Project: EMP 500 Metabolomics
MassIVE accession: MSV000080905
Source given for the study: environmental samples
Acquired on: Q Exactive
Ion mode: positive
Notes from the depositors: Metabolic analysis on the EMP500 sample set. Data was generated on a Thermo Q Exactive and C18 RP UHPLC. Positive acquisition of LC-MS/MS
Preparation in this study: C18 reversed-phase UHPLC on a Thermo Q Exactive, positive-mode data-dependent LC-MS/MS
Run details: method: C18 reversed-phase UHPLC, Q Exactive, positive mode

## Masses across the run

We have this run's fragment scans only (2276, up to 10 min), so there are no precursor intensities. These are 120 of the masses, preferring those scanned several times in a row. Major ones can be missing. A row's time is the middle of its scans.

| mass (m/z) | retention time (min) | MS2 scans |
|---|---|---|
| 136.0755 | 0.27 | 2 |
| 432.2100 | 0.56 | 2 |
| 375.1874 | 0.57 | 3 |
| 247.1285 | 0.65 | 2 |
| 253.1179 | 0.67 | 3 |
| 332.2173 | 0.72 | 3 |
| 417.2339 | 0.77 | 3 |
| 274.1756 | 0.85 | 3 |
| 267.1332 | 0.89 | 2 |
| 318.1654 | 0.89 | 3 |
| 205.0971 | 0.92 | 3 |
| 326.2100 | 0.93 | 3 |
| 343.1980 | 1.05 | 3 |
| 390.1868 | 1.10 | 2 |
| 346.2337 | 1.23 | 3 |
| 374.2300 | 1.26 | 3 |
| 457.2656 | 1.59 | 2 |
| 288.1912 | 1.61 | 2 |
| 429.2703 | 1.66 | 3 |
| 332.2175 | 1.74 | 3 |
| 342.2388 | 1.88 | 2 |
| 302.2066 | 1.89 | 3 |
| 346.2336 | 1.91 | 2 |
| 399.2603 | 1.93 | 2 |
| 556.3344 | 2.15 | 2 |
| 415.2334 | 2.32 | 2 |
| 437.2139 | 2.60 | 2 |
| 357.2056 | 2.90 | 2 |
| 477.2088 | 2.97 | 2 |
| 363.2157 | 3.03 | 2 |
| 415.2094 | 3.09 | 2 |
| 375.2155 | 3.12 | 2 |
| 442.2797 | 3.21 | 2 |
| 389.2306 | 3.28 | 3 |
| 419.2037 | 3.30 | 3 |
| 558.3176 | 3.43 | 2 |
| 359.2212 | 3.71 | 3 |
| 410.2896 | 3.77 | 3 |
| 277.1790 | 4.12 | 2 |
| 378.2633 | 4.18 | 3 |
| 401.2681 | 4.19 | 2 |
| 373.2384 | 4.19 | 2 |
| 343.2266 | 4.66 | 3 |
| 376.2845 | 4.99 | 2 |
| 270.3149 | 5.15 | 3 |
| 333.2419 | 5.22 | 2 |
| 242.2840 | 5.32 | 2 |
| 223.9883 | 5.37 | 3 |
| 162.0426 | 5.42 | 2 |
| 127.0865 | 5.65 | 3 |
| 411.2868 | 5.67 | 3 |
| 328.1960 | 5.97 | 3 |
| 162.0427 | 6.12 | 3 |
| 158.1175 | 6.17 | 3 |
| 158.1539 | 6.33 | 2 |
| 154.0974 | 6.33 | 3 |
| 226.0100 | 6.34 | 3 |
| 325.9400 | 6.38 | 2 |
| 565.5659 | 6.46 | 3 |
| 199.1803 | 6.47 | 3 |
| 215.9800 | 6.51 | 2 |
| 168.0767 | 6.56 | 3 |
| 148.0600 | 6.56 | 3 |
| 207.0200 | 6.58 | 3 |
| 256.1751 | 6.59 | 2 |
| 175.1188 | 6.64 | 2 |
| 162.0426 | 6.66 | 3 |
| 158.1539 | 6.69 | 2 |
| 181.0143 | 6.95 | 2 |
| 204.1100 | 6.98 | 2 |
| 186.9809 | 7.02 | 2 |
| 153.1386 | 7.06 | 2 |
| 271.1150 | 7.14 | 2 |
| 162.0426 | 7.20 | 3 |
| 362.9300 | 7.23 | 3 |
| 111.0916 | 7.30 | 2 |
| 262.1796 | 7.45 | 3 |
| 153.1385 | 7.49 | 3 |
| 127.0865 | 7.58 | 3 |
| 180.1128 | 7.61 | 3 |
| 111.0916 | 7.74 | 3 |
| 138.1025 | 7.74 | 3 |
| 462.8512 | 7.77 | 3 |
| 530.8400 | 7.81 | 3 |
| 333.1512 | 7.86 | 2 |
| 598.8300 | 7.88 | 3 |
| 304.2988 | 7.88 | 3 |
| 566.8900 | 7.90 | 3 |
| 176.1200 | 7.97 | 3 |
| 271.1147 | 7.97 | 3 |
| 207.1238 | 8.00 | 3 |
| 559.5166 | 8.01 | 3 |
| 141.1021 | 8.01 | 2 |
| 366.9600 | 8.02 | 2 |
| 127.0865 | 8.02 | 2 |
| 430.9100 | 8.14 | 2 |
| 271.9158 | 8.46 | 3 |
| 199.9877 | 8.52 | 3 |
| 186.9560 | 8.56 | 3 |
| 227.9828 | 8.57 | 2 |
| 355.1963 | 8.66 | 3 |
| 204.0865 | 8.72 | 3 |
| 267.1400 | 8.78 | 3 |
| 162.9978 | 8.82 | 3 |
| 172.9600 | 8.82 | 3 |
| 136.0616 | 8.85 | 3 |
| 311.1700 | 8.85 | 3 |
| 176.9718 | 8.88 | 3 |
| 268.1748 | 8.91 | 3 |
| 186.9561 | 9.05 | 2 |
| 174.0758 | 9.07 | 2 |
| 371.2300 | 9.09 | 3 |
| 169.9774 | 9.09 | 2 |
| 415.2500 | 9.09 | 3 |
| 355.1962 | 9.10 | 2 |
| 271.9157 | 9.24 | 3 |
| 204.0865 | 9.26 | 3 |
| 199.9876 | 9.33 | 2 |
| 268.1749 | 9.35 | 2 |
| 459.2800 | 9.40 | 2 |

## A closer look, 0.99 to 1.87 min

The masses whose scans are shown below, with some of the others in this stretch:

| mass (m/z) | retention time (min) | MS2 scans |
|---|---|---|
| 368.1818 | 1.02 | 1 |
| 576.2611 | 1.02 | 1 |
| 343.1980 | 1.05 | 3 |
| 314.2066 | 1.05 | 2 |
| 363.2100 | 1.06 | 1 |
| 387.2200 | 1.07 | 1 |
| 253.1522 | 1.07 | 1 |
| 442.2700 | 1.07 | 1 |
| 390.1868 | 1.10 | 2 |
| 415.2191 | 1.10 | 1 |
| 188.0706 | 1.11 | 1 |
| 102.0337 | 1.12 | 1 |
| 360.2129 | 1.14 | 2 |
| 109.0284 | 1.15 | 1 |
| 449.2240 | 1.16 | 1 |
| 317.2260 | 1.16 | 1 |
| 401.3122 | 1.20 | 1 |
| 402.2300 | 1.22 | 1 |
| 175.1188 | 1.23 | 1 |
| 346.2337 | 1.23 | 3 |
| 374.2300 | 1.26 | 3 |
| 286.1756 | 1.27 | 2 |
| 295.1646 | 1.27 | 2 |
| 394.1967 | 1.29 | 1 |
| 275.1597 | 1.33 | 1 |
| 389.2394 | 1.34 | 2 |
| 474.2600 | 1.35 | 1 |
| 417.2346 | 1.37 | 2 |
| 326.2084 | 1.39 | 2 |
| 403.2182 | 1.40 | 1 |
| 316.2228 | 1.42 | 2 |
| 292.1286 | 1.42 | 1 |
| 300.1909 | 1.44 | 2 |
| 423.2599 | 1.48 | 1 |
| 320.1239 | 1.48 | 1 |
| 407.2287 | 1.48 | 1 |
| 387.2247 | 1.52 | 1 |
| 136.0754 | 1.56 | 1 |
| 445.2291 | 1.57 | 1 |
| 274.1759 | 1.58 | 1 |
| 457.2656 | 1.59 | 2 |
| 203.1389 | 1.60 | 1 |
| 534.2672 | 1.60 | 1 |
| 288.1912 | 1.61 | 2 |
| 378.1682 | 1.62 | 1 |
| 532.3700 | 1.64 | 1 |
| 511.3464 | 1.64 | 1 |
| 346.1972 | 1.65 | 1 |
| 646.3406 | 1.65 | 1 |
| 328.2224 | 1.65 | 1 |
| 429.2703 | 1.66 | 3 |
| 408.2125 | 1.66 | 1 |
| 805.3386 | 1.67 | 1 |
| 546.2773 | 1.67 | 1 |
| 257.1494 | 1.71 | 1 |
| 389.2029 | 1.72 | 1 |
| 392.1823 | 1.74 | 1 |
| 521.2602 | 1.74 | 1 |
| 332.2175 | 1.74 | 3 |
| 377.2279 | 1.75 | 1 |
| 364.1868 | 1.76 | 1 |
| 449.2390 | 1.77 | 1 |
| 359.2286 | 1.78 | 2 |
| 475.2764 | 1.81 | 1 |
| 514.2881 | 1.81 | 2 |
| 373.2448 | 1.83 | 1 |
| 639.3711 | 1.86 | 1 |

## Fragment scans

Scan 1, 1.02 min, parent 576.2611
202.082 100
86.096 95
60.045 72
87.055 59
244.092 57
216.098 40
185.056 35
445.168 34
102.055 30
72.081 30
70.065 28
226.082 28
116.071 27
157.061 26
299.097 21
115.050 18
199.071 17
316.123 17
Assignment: Best ion formula, uncertain: C22H38N7O11+.
Structure candidates for C22H37N7O11 [M+H]+, most likely first: 0.06 CCC(C)C(NC(=O)C(CCC(=O)O)NC(=O)C(CC(N)=O)NC(=O)C(CC(N)=O)NC(=O)C(N)CO)C(=O)O (in silico); 0.05 CC(NC(=O)C(NC(=O)C(CC(N)=O)NC(=O)C(CO)NC(=O)C(N)CO)C(C)O)C(=O)N1CCCC1C(=O)O; 0.89 none of these
Annotated peaks: 445.168: C16H25N6O9+; 316.123: C10H22NO10+; 244.092: C9H14N3O5+; 226.082: C9H12N3O4+; 216.098: C8H14N3O4+; 202.082: C7H12N3O4+; 199.071: C8H11N2O4+; 185.056: C7H9N2O4+; 157.061: C6H9N2O3+; 116.071: C5H10NO2+; 115.050: C4H7N2O2+; 102.055: C4H8NO2+; 87.055: C3H7N2O+; 86.096: C5H12N+; 72.081: C4H10N+; 70.065: C4H8N+; 60.045: C2H6NO+

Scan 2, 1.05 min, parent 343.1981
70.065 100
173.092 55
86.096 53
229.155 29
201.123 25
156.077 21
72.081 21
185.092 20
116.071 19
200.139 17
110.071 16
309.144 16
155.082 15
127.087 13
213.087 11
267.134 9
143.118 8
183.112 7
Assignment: Ion C15H27N4O5+, likely [M+H]+ of C15H26N4O5; structure open. A better scan would help confirm this.
Structure candidates for C15H26N4O5 [M+H]+, most likely first: 0.24 Asn-Ile-Pro, CCC(C)C(NC(=O)C(N)CC(N)=O)C(=O)N1CCCC1C(=O)O; 0.76 none of these
Annotated peaks: 267.134: C13H19N2O4+ (loss of C2H8N2O); 229.155: C11H21N2O3+; 213.087: C9H13N2O4+; 201.123: C9H17N2O3+; 200.139: C9H18N3O2+; 185.092: C8H13N2O3+; 183.112: C9H15N2O2+; 173.092: C7H13N2O3+; 156.077: C6H10N3O2+; 155.082: C7H11N2O2+; 143.118: C7H15N2O+; 127.087: C6H11N2O+; 116.071: C5H10NO2+; 110.071: C5H8N3+; 86.096: C5H12N+; 72.081: C4H10N+; 70.065: C4H8N+

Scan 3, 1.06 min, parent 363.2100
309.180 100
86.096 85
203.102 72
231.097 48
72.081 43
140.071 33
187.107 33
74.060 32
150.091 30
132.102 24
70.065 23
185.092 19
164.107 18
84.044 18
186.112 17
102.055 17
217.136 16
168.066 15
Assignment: Ion C16H31N2O7+, likely [M+H]+ of C16H30N2O7; structure open.
Annotated peaks: 309.180: C16H25N2O4+ (loss of 3 H2O); 231.097: C9H15N2O5+; 203.102: C8H15N2O4+; 187.107: C8H15N2O3+; 186.112: C9H16NO3+; 185.092: C8H13N2O3+; 168.066: C8H10NO3+; 164.107: C10H14NO+; 150.091: C9H12NO+; 140.071: C7H10NO2+; 132.102: C6H14NO2+; 102.055: C4H8NO2+; 86.096: C5H12N+; 84.044: C4H6NO+; 74.060: C3H8NO+; 72.081: C4H10N+; 70.065: C4H8N+

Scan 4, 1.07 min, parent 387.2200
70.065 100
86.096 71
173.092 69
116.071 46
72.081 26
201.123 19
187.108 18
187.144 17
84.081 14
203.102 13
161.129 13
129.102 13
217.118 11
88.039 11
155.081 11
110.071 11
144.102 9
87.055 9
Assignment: Small ions: 173.092 C7H13N2O3+, 161.129 C7H17N2O2+, 155.081 C7H11N2O2+, 144.102 C7H14NO2+, 129.102 C6H13N2O+, 116.071 C5H10NO2+, 110.071 C5H8N3+, 88.039 C3H6NO2+, 87.055 C3H7N2O+, 86.096 C5H12N+, 84.081 C5H10N+, 72.081 C4H10N+, 70.065 C4H8N+.

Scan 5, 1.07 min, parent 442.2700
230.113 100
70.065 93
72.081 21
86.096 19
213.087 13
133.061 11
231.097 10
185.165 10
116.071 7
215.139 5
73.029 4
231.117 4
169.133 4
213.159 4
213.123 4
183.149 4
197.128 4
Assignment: Best ion formula, uncertain: C25H36N3O4+. The call may need more than this one scan.
Annotated peaks: 230.113: C9H16N3O4+; 215.139: C10H19N2O3+; 213.087: C9H13N2O4+; 185.165: C10H21N2O+; 133.061: C4H9N2O3+; 116.071: C5H10NO2+; 86.096: C5H12N+; 72.081: C4H10N+; 70.065: C4H8N+

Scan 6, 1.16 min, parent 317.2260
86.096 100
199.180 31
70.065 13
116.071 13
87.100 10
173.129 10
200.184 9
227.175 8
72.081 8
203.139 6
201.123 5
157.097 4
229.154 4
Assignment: Ion C15H30N3O4+, likely [M+H]+ of C15H29N3O4; structure open. The selected precursor is its M+1 isotope peak.

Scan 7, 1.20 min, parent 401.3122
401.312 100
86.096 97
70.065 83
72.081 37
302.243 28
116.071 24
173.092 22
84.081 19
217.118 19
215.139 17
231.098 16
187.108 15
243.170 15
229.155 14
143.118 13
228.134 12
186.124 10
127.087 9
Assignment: Small ions: 173.092 C7H13N2O3+, 143.118 C7H15N2O+, 127.087 C6H11N2O+, 116.071 C5H10NO2+, 86.096 C5H12N+, 84.081 C5H10N+, 72.081 C4H10N+, 70.065 C4H8N+. Formula candidates: C20H41N4O4+, score 0.29.

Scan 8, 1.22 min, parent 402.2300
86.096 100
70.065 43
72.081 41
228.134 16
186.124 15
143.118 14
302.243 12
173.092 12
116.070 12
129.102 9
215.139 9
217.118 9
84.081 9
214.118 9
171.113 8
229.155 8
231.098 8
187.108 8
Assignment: Small ions: 173.092 C7H13N2O3+, 171.113 C8H15N2O2+, 143.118 C7H15N2O+, 129.102 C6H13N2O+, 116.070 C5H10NO2+, 86.096 C5H12N+, 84.081 C5H10N+, 72.081 C4H10N+, 70.065 C4H8N+.

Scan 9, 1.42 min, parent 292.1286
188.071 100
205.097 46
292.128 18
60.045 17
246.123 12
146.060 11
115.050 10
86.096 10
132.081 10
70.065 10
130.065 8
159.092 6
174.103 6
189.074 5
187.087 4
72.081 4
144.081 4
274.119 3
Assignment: [M+H]+ of C14H17N3O4; probably NC(CO)C(=O)NC(Cc1c[nH]c2ccccc12)C(=O)O or a near isomer. Class: Carboxylic acids and derivatives.
Annotated peaks: 292.128: C14H18N3O4+ precursor; 246.123: C13H16N3O2+ (loss of CH2O2); 205.097: C11H13N2O2+ (loss of C3H5NO2); 188.071: C11H10NO2+; 187.087: C11H11N2O+; 174.103: C10H12N3+; 159.092: C10H11N2+; 146.060: C9H8NO+; 132.081: C9H10N+; 130.065: C9H8N+; 115.050: C4H7N2O2+; 86.096: C5H12N+; 70.065: C4H8N+; 60.045: C2H6NO+

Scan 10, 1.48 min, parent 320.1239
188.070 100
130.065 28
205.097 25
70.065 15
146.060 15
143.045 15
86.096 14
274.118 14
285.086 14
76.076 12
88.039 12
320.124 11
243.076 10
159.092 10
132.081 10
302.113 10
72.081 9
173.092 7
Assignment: [M+H]+ of C15H17N3O5; probably aspartyltryptophan, NC(CC(=O)O)C(=O)NC(Cc1c[nH]c2ccccc12)C(=O)O or a near isomer. Class: Carboxylic acids and derivatives.
Annotated peaks: 320.124: C15H18N3O5+ precursor; 302.113: C15H16N3O4+ (loss of H2O); 285.086: C15H13N2O4+ (loss of H2O + NH3); 274.118: C14H16N3O3+ (loss of CH2O2); 243.076: C13H11N2O3+ (loss of C2H7NO2); 205.097: C11H13N2O2+; 188.070: C11H10NO2+; 173.092: C7H13N2O3+; 159.092: C10H11N2+; 146.060: C9H8NO+; 143.045: C5H7N2O3+; 132.081: C9H10N+; 130.065: C9H8N+; 88.039: C3H6NO2+; 86.096: C5H12N+; 76.076: C3H10NO+; 72.081: C4H10N+; 70.065: C4H8N+

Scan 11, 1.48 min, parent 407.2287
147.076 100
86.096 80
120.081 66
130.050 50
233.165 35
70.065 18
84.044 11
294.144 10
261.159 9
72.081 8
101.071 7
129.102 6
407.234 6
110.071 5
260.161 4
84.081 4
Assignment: Tentatively Leu-Phe-Gln, CC(C)CC(N)C(=O)NC(Cc1ccccc1)C(=O)NC(CCC(N)=O)C(=O)O or a related isomer (C20H30N4O5, [M+H]+). Class: Polypeptides.
Structure candidates for C20H30N4O5 [M+H]+, most likely first: 0.21 Leu-Phe-Gln, CC(C)CC(N)C(=O)NC(Cc1ccccc1)C(=O)NC(CCC(N)=O)C(=O)O; 0.18 Ile-Phe-Gln, CCC(C)C(N)C(=O)NC(Cc1ccccc1)C(=O)NC(CCC(N)=O)C(=O)O; 0.61 none of these
Annotated peaks: 407.234: C20H31N4O5+ precursor; 294.144: C14H20N3O4+; 261.159: C15H21N2O2+; 260.161: C11H22N3O4+; 233.165: C14H21N2O+; 147.076: C5H11N2O3+; 130.050: C5H8NO3+; 129.102: C6H13N2O+; 120.081: C8H10N+; 110.071: C5H8N3+; 101.071: C4H9N2O+; 86.096: C5H12N+; 84.044: C4H6NO+; 72.081: C4H10N+; 70.065: C4H8N+

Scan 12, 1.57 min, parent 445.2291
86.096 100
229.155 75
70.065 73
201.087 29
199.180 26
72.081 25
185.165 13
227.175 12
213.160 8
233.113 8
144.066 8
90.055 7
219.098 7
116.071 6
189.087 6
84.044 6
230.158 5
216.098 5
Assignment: Ion C19H33N4O8+, likely [M+H]+ of C19H32N4O8; structure open.
Annotated peaks: 233.113: C9H17N2O5+; 229.155: C11H21N2O3+; 227.175: C12H23N2O2+; 219.098: C8H15N2O5+; 216.098: C8H14N3O4+; 213.160: C11H21N2O2+; 201.087: C8H13N2O4+; 199.180: C11H23N2O+; 189.087: C7H13N2O4+; 185.165: C10H21N2O+; 144.066: C6H10NO3+; 116.071: C5H10NO2+; 90.055: C3H8NO2+; 86.096: C5H12N+; 84.044: C4H6NO+; 72.081: C4H10N+; 70.065: C4H8N+

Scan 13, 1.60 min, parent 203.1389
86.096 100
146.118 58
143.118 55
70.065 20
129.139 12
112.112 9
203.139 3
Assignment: Tentatively methyl (2S)-2-[(2-aminoacetyl)amino]-4-methylpentanoate, COC(=O)C(CC(C)C)NC(=O)CN or a related isomer (C9H18N2O3, [M+H]+). Class: Carboxylic acids and derivatives.
Annotated peaks: 203.139: C9H19N2O3+ precursor; 146.118: C7H16NO2+ (loss of C2H3NO); 143.118: C7H15N2O+ (loss of C2H4O2); 129.139: C7H17N2+ (loss of C2H2O3); 112.112: C7H14N+ (loss of C2H5NO3); 86.096: C5H12N+; 70.065: C4H8N+

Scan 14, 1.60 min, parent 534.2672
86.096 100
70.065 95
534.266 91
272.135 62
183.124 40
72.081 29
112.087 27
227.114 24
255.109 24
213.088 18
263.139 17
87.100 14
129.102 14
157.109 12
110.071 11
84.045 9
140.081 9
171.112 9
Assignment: Formula candidates: C21H37FN7O8+, score 0.54. Top candidate: [M+H]+ of C21H36FN7O8. If C21H37FN7O8+: fragments: 263.139 C14H19N2O3+, 255.109 C10H15N4O4+, 171.112 C8H15N2O2+, 157.109 C6H13N4O+, 140.081 C6H10N3O+, 129.102 C6H13N2O+, 112.087 C5H10N3+, 110.071 C5H8N3+, 86.096 C5H12N+, 84.045 C4H6NO+, 72.081 C4H10N+, 70.065 C4H8N+.

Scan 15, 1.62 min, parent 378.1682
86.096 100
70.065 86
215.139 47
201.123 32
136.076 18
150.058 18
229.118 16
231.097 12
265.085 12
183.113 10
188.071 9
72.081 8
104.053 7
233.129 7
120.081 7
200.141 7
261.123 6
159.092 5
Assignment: Ion C15H28N3O6S+, likely [M+H]+ of C15H27N3O6S; structure open. Class: Polypeptides.
Structure candidates for C15H27N3O6S [M+H]+, most likely first: 0.07 Ile-Asp-Met, CCC(C)C(N)C(=O)NC(CC(=O)O)C(=O)NC(CCSC)C(=O)O; 0.04 Leu-Asp-Met, CSCCC(NC(=O)C(CC(=O)O)NC(=O)C(N)CC(C)C)C(=O)O; 0.89 none of these
Annotated peaks: 265.085: C9H17N2O5S+; 261.123: C14H17N2O3+; 233.129: C13H17N2O2+; 231.097: C9H15N2O5+; 229.118: C10H17N2O4+; 215.139: C10H19N2O3+; 201.123: C9H17N2O3+; 188.071: C11H10NO2+; 183.113: C9H15N2O2+; 159.092: C10H11N2+; 150.058: C5H12NO2S+; 136.076: C8H10NO+; 120.081: C8H10N+; 104.053: C4H10NS+; 86.096: C5H12N+; 72.081: C4H10N+; 70.065: C4H8N+

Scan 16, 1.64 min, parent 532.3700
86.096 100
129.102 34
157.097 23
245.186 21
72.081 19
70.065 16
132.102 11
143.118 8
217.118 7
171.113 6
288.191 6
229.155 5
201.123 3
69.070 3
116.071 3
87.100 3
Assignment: Small ions: 171.113 C8H15N2O2+, 157.097 C7H13N2O2+, 143.118 C7H15N2O+, 132.102 C6H14NO2+, 129.102 C6H13N2O+, 86.096 C5H12N+, 72.081 C4H10N+, 70.065 C4H8N+.

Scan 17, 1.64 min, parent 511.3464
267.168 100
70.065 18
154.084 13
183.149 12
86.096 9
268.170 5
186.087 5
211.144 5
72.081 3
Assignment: Best ion formula, uncertain: C24H48N4NaO6+. Another ion of the same compound would help confirm this.
Annotated peaks: 267.168: C12H24N2NaO3+; 211.144: C11H19N2O2+; 186.087: C7H12N3O3+; 183.149: C10H19N2O+; 154.084: C6H13NNaO2+; 86.096: C5H12N+; 70.065: C4H8N+

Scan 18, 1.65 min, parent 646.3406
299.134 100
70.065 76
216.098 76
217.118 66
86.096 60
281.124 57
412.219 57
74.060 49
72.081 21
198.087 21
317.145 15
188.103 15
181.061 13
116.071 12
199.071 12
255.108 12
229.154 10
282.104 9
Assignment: Best ion formula, uncertain: C27H48N7O11+.
Annotated peaks: 282.104: C7H16N5O7+; 229.154: C11H21N2O3+; 217.118: C9H17N2O4+; 216.098: C8H14N3O4+; 199.071: C8H11N2O4+; 198.087: C8H12N3O3+; 188.103: C7H14N3O3+; 181.061: C8H9N2O3+; 116.071: C5H10NO2+; 86.096: C5H12N+; 74.060: C3H8NO+; 72.081: C4H10N+; 70.065: C4H8N+

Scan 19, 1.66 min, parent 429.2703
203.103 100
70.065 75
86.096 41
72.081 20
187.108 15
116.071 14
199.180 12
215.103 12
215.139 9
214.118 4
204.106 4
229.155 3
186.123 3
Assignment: Ion C20H37N4O6+, likely [M+H]+ of C20H36N4O6; structure open. Class: Polypeptides.
Structure candidates for C20H36N4O6 [M+H]+, most likely first: 0.05 CC(C)CC(N)C(=O)NC(CC(C)C)C(=O)N1CCCC1C(=O)NC(CO)C(=O)O (in silico); 0.05 CCC(C)C(NC(=O)C(N)CC(C)C)C(=O)N1CCCC1C(=O)NC(CO)C(=O)O (in silico); 0.03 CCC(C)C(N)C(=O)NC(C(=O)N1CCCC1C(=O)NC(CO)C(=O)O)C(C)CC (in silico); 0.87 none of these
Annotated peaks: 215.139: C10H19N2O3+; 215.103: C9H15N2O4+; 214.118: C9H16N3O3+; 203.103: C8H15N2O4+; 199.180: C11H23N2O+; 187.108: C8H15N2O3+; 116.071: C5H10NO2+; 86.096: C5H12N+; 72.081: C4H10N+; 70.065: C4H8N+

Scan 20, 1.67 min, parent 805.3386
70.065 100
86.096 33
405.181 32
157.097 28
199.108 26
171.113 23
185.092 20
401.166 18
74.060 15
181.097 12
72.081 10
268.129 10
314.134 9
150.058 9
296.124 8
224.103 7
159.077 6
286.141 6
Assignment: Small ions: 171.113 C8H15N2O2+, 159.077 C6H11N2O3+, 157.097 C7H13N2O2+, 86.096 C5H12N+, 74.060 C3H8NO+, 72.081 C4H10N+, 70.065 C4H8N+.

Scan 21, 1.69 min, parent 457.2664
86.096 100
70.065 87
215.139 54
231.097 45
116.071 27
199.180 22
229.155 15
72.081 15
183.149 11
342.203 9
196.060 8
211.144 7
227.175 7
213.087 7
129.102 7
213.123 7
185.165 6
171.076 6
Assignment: Ion C21H37N4O7+, likely [M+H]+ of C21H36N4O7; structure open.
Annotated peaks: 342.203: C16H28N3O5+; 231.097: C9H15N2O5+; 229.155: C11H21N2O3+; 227.175: C12H23N2O2+; 215.139: C10H19N2O3+; 213.123: C10H17N2O3+; 213.087: C9H13N2O4+; 211.144: C11H19N2O2+; 199.180: C11H23N2O+; 196.060: C9H10NO4+; 185.165: C10H21N2O+; 183.149: C10H19N2O+; 171.076: C7H11N2O3+; 129.102: C6H13N2O+; 116.071: C5H10NO2+; 86.096: C5H12N+; 72.081: C4H10N+; 70.065: C4H8N+

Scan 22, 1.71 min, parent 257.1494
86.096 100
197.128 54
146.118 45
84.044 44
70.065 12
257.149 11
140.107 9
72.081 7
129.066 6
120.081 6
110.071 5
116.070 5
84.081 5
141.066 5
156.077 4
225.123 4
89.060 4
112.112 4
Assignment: Ion C12H21N2O4+, likely [M+H]+ of C12H20N2O4; structure open. Class: Carboxylic acids and derivatives.
Structure candidates for C12H20N2O4 [M+H]+, most likely first: 0.18 Pyroglutamylleucine methyl ester, COC(=O)C(CC(C)C)NC(=O)C1CCC(=O)N1; 0.82 none of these
Annotated peaks: 257.149: C12H21N2O4+ precursor; 225.123: C11H17N2O3+ (loss of CH4O); 197.128: C10H17N2O2+ (loss of C2H4O2); 146.118: C7H16NO2+; 141.066: C6H9N2O2+; 140.107: C8H14NO+; 129.066: C5H9N2O2+; 120.081: C8H10N+; 116.070: C5H10NO2+; 86.096: C5H12N+; 84.081: C5H10N+; 84.044: C4H6NO+; 72.081: C4H10N+; 70.065: C4H8N+

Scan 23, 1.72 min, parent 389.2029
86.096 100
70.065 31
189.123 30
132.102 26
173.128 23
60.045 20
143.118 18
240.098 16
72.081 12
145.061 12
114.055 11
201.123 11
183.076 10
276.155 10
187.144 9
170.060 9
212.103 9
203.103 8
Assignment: Best ion formula, uncertain: C16H29N4O7+.
Annotated peaks: 276.155: C11H22N3O5+; 240.098: C10H14N3O4+; 212.103: C9H14N3O3+; 203.103: C8H15N2O4+; 201.123: C9H17N2O3+; 189.123: C8H17N2O3+; 187.144: C9H19N2O2+; 183.076: C8H11N2O3+; 173.128: C8H17N2O2+; 170.060: C11H8NO+; 145.061: C5H9N2O3+; 143.118: C7H15N2O+; 132.102: C6H14NO2+; 114.055: C5H8NO2+; 86.096: C5H12N+; 72.081: C4H10N+; 70.065: C4H8N+; 60.045: C2H6NO+

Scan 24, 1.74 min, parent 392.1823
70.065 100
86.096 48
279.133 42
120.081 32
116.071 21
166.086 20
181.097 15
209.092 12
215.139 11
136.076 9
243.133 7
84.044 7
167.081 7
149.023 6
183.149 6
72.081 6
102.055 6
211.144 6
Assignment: Tentatively Glu-Leu-Met, CSCCC(NC(=O)C(CC(C)C)NC(=O)C(N)CCC(=O)O)C(=O)O or a related isomer (C16H29N3O6S, [M+H]+). A better scan would help confirm this.
Structure candidates for C16H29N3O6S [M+H]+, most likely first: 0.30 Glu-Leu-Met, CSCCC(NC(=O)C(CC(C)C)NC(=O)C(N)CCC(=O)O)C(=O)O; 0.70 none of these
Annotated peaks: 279.133: C14H19N2O4+; 243.133: C11H19N2O4+; 215.139: C10H19N2O3+; 211.144: C11H19N2O2+; 209.092: C10H13N2O3+; 183.149: C10H19N2O+; 181.097: C9H13N2O2+; 167.081: C8H11N2O2+; 166.086: C9H12NO2+; 149.023: C8H5O3+; 136.076: C8H10NO+; 120.081: C8H10N+; 116.071: C5H10NO2+; 102.055: C4H8NO2+; 86.096: C5H12N+; 84.044: C4H6NO+; 72.081: C4H10N+; 70.065: C4H8N+

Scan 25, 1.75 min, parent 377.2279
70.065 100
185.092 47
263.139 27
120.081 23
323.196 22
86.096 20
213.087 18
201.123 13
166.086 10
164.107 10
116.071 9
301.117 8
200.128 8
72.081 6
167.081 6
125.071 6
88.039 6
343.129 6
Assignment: Ion C17H33N2O7+, likely [M+H]+ of C17H32N2O7; structure open. A better scan would help confirm this.
Annotated peaks: 323.196: C17H27N2O4+ (loss of 3 H2O); 263.139: C14H19N2O3+; 201.123: C9H17N2O3+; 200.128: C10H18NO3+; 185.092: C8H13N2O3+; 167.081: C8H11N2O2+; 166.086: C9H12NO2+; 164.107: C10H14NO+; 125.071: C6H9N2O+; 120.081: C8H10N+; 116.071: C5H10NO2+; 88.039: C3H6NO2+; 86.096: C5H12N+; 72.081: C4H10N+; 70.065: C4H8N+

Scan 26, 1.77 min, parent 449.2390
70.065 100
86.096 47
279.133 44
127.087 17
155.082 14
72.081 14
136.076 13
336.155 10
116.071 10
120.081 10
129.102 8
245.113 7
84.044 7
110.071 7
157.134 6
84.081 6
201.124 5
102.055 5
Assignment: Best ion formula, uncertain: C22H33N4O6+.
Annotated peaks: 336.155: C16H22N3O5+; 279.133: C14H19N2O4+; 245.113: C10H17N2O5+; 201.124: C9H17N2O3+; 157.134: C8H17N2O+; 155.082: C7H11N2O2+; 136.076: C8H10NO+; 129.102: C6H13N2O+; 127.087: C6H11N2O+; 120.081: C8H10N+; 116.071: C5H10NO2+; 110.071: C5H8N3+; 102.055: C4H8NO2+; 86.096: C5H12N+; 84.081: C5H10N+; 84.044: C4H6NO+; 72.081: C4H10N+; 70.065: C4H8N+

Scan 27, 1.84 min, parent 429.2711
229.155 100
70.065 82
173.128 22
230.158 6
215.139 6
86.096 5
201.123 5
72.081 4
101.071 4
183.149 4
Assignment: Ion C20H37N4O6+, likely [M+H]+ of C20H36N4O6; structure open.
Structure candidates for C20H36N4O6 [M+H]+, most likely first: 0.09 CCC(C)C(NC(=O)C1CCCN1C(=O)C(NC(=O)C(N)C(C)O)C(C)C)C(=O)O (in silico); 0.03 CC(C)CC(NC(=O)C1CCCN1C(=O)C(NC(=O)C(N)C(C)O)C(C)C)C(=O)O (in silico); 0.88 none of these
Annotated peaks: 229.155: C11H21N2O3+; 215.139: C10H19N2O3+; 201.123: C9H17N2O3+; 173.128: C8H17N2O2+; 101.071: C4H9N2O+; 86.096: C5H12N+; 72.081: C4H10N+; 70.065: C4H8N+

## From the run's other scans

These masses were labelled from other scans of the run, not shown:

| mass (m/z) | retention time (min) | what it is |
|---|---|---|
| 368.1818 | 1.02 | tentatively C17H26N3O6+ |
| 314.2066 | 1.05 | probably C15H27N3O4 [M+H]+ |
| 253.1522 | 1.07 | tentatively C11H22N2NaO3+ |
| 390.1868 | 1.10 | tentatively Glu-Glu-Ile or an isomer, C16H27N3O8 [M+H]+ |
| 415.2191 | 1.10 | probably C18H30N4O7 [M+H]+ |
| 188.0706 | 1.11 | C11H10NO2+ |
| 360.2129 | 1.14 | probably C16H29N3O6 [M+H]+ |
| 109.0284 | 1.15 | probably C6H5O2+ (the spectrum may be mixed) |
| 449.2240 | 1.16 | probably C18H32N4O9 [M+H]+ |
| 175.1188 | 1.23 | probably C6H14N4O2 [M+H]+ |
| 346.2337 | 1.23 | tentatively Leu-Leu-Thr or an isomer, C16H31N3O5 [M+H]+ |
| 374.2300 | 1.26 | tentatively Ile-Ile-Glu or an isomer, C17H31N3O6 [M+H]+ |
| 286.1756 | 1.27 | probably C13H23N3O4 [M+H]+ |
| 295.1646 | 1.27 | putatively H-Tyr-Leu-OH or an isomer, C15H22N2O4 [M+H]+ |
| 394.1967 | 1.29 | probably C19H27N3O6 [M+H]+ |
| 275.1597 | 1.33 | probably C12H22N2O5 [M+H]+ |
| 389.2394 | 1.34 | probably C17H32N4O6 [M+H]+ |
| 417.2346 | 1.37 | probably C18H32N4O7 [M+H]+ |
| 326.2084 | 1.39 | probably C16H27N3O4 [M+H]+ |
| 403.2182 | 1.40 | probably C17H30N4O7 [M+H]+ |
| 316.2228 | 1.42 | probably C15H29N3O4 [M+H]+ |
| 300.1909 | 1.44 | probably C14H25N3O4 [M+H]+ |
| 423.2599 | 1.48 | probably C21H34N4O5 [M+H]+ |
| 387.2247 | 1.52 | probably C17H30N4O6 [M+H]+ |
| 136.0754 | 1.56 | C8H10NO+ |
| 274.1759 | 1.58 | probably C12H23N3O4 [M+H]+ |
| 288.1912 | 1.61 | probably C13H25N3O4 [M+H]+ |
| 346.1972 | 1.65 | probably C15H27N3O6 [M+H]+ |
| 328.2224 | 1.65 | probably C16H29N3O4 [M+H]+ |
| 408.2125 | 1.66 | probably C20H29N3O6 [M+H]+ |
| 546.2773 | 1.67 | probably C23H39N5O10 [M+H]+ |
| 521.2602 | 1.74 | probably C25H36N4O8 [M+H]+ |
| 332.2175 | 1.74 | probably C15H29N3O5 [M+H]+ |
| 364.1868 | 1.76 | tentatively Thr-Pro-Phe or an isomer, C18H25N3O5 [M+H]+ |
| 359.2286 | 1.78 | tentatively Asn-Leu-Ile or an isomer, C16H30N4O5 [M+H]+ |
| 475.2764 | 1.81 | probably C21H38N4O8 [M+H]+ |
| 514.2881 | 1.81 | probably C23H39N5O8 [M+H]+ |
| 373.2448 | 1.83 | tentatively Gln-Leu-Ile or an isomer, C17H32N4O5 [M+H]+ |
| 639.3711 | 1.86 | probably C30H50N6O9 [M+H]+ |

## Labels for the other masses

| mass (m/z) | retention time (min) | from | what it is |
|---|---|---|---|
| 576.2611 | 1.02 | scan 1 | tentatively C22H38N7O11+ |
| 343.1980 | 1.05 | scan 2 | probably C15H26N4O5 [M+H]+ |
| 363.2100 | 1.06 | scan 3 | probably C16H30N2O7 [M+H]+ |
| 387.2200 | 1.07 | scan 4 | unknown |
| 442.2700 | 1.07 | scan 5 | tentatively C25H36N3O4+ |
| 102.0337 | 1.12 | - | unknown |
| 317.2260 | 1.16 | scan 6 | perhaps an isotope peak of C15H30N3O4+ |
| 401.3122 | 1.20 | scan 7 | unknown |
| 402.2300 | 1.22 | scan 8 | unknown |
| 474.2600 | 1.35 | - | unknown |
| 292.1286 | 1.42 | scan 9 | likely NC(CO)C(=O)NC(Cc1c[nH]c2ccccc12)C(=O)O or an isomer, C14H17N3O4 [M+H]+ |
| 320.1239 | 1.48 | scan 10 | likely aspartyltryptophan or an isomer, C15H17N3O5 [M+H]+ |
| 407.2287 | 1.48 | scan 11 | tentatively Leu-Phe-Gln or an isomer, C20H30N4O5 [M+H]+ |
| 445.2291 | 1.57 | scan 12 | probably C19H32N4O8 [M+H]+ |
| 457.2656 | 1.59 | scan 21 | probably C21H36N4O7 [M+H]+ |
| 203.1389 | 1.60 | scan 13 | tentatively methyl (2S)-2-[(2-aminoacetyl)amino]-4-methylpentanoate or an isomer, C9H18N2O3 [M+H]+ |
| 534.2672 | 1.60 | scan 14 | unknown |
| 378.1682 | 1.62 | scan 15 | probably C15H27N3O6S [M+H]+ |
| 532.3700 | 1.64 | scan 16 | unknown |
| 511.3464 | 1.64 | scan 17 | tentatively C24H48N4NaO6+ |
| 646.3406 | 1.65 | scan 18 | tentatively C27H48N7O11+ |
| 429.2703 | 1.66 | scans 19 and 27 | probably C20H36N4O6 [M+H]+ |
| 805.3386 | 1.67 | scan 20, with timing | probably [2M+Na]+ of the molecule that gives 392.1823 (tentatively Glu-Leu-Met or an isomer) |
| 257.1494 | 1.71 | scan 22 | probably C12H20N2O4 [M+H]+ |
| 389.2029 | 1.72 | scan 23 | tentatively C16H29N4O7+ |
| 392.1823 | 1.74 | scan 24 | tentatively Glu-Leu-Met or an isomer, C16H29N3O6S [M+H]+ |
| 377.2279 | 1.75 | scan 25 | probably C17H32N2O7 [M+H]+ |
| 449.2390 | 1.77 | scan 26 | tentatively C22H33N4O6+ |

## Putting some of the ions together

- At 1.74 min, 2 masses probably come from one molecule, tentatively Glu-Leu-Met or an isomer (C16H29N3O6S): 392.1823 [M+H]+ and 805.3386 [2M+Na]+.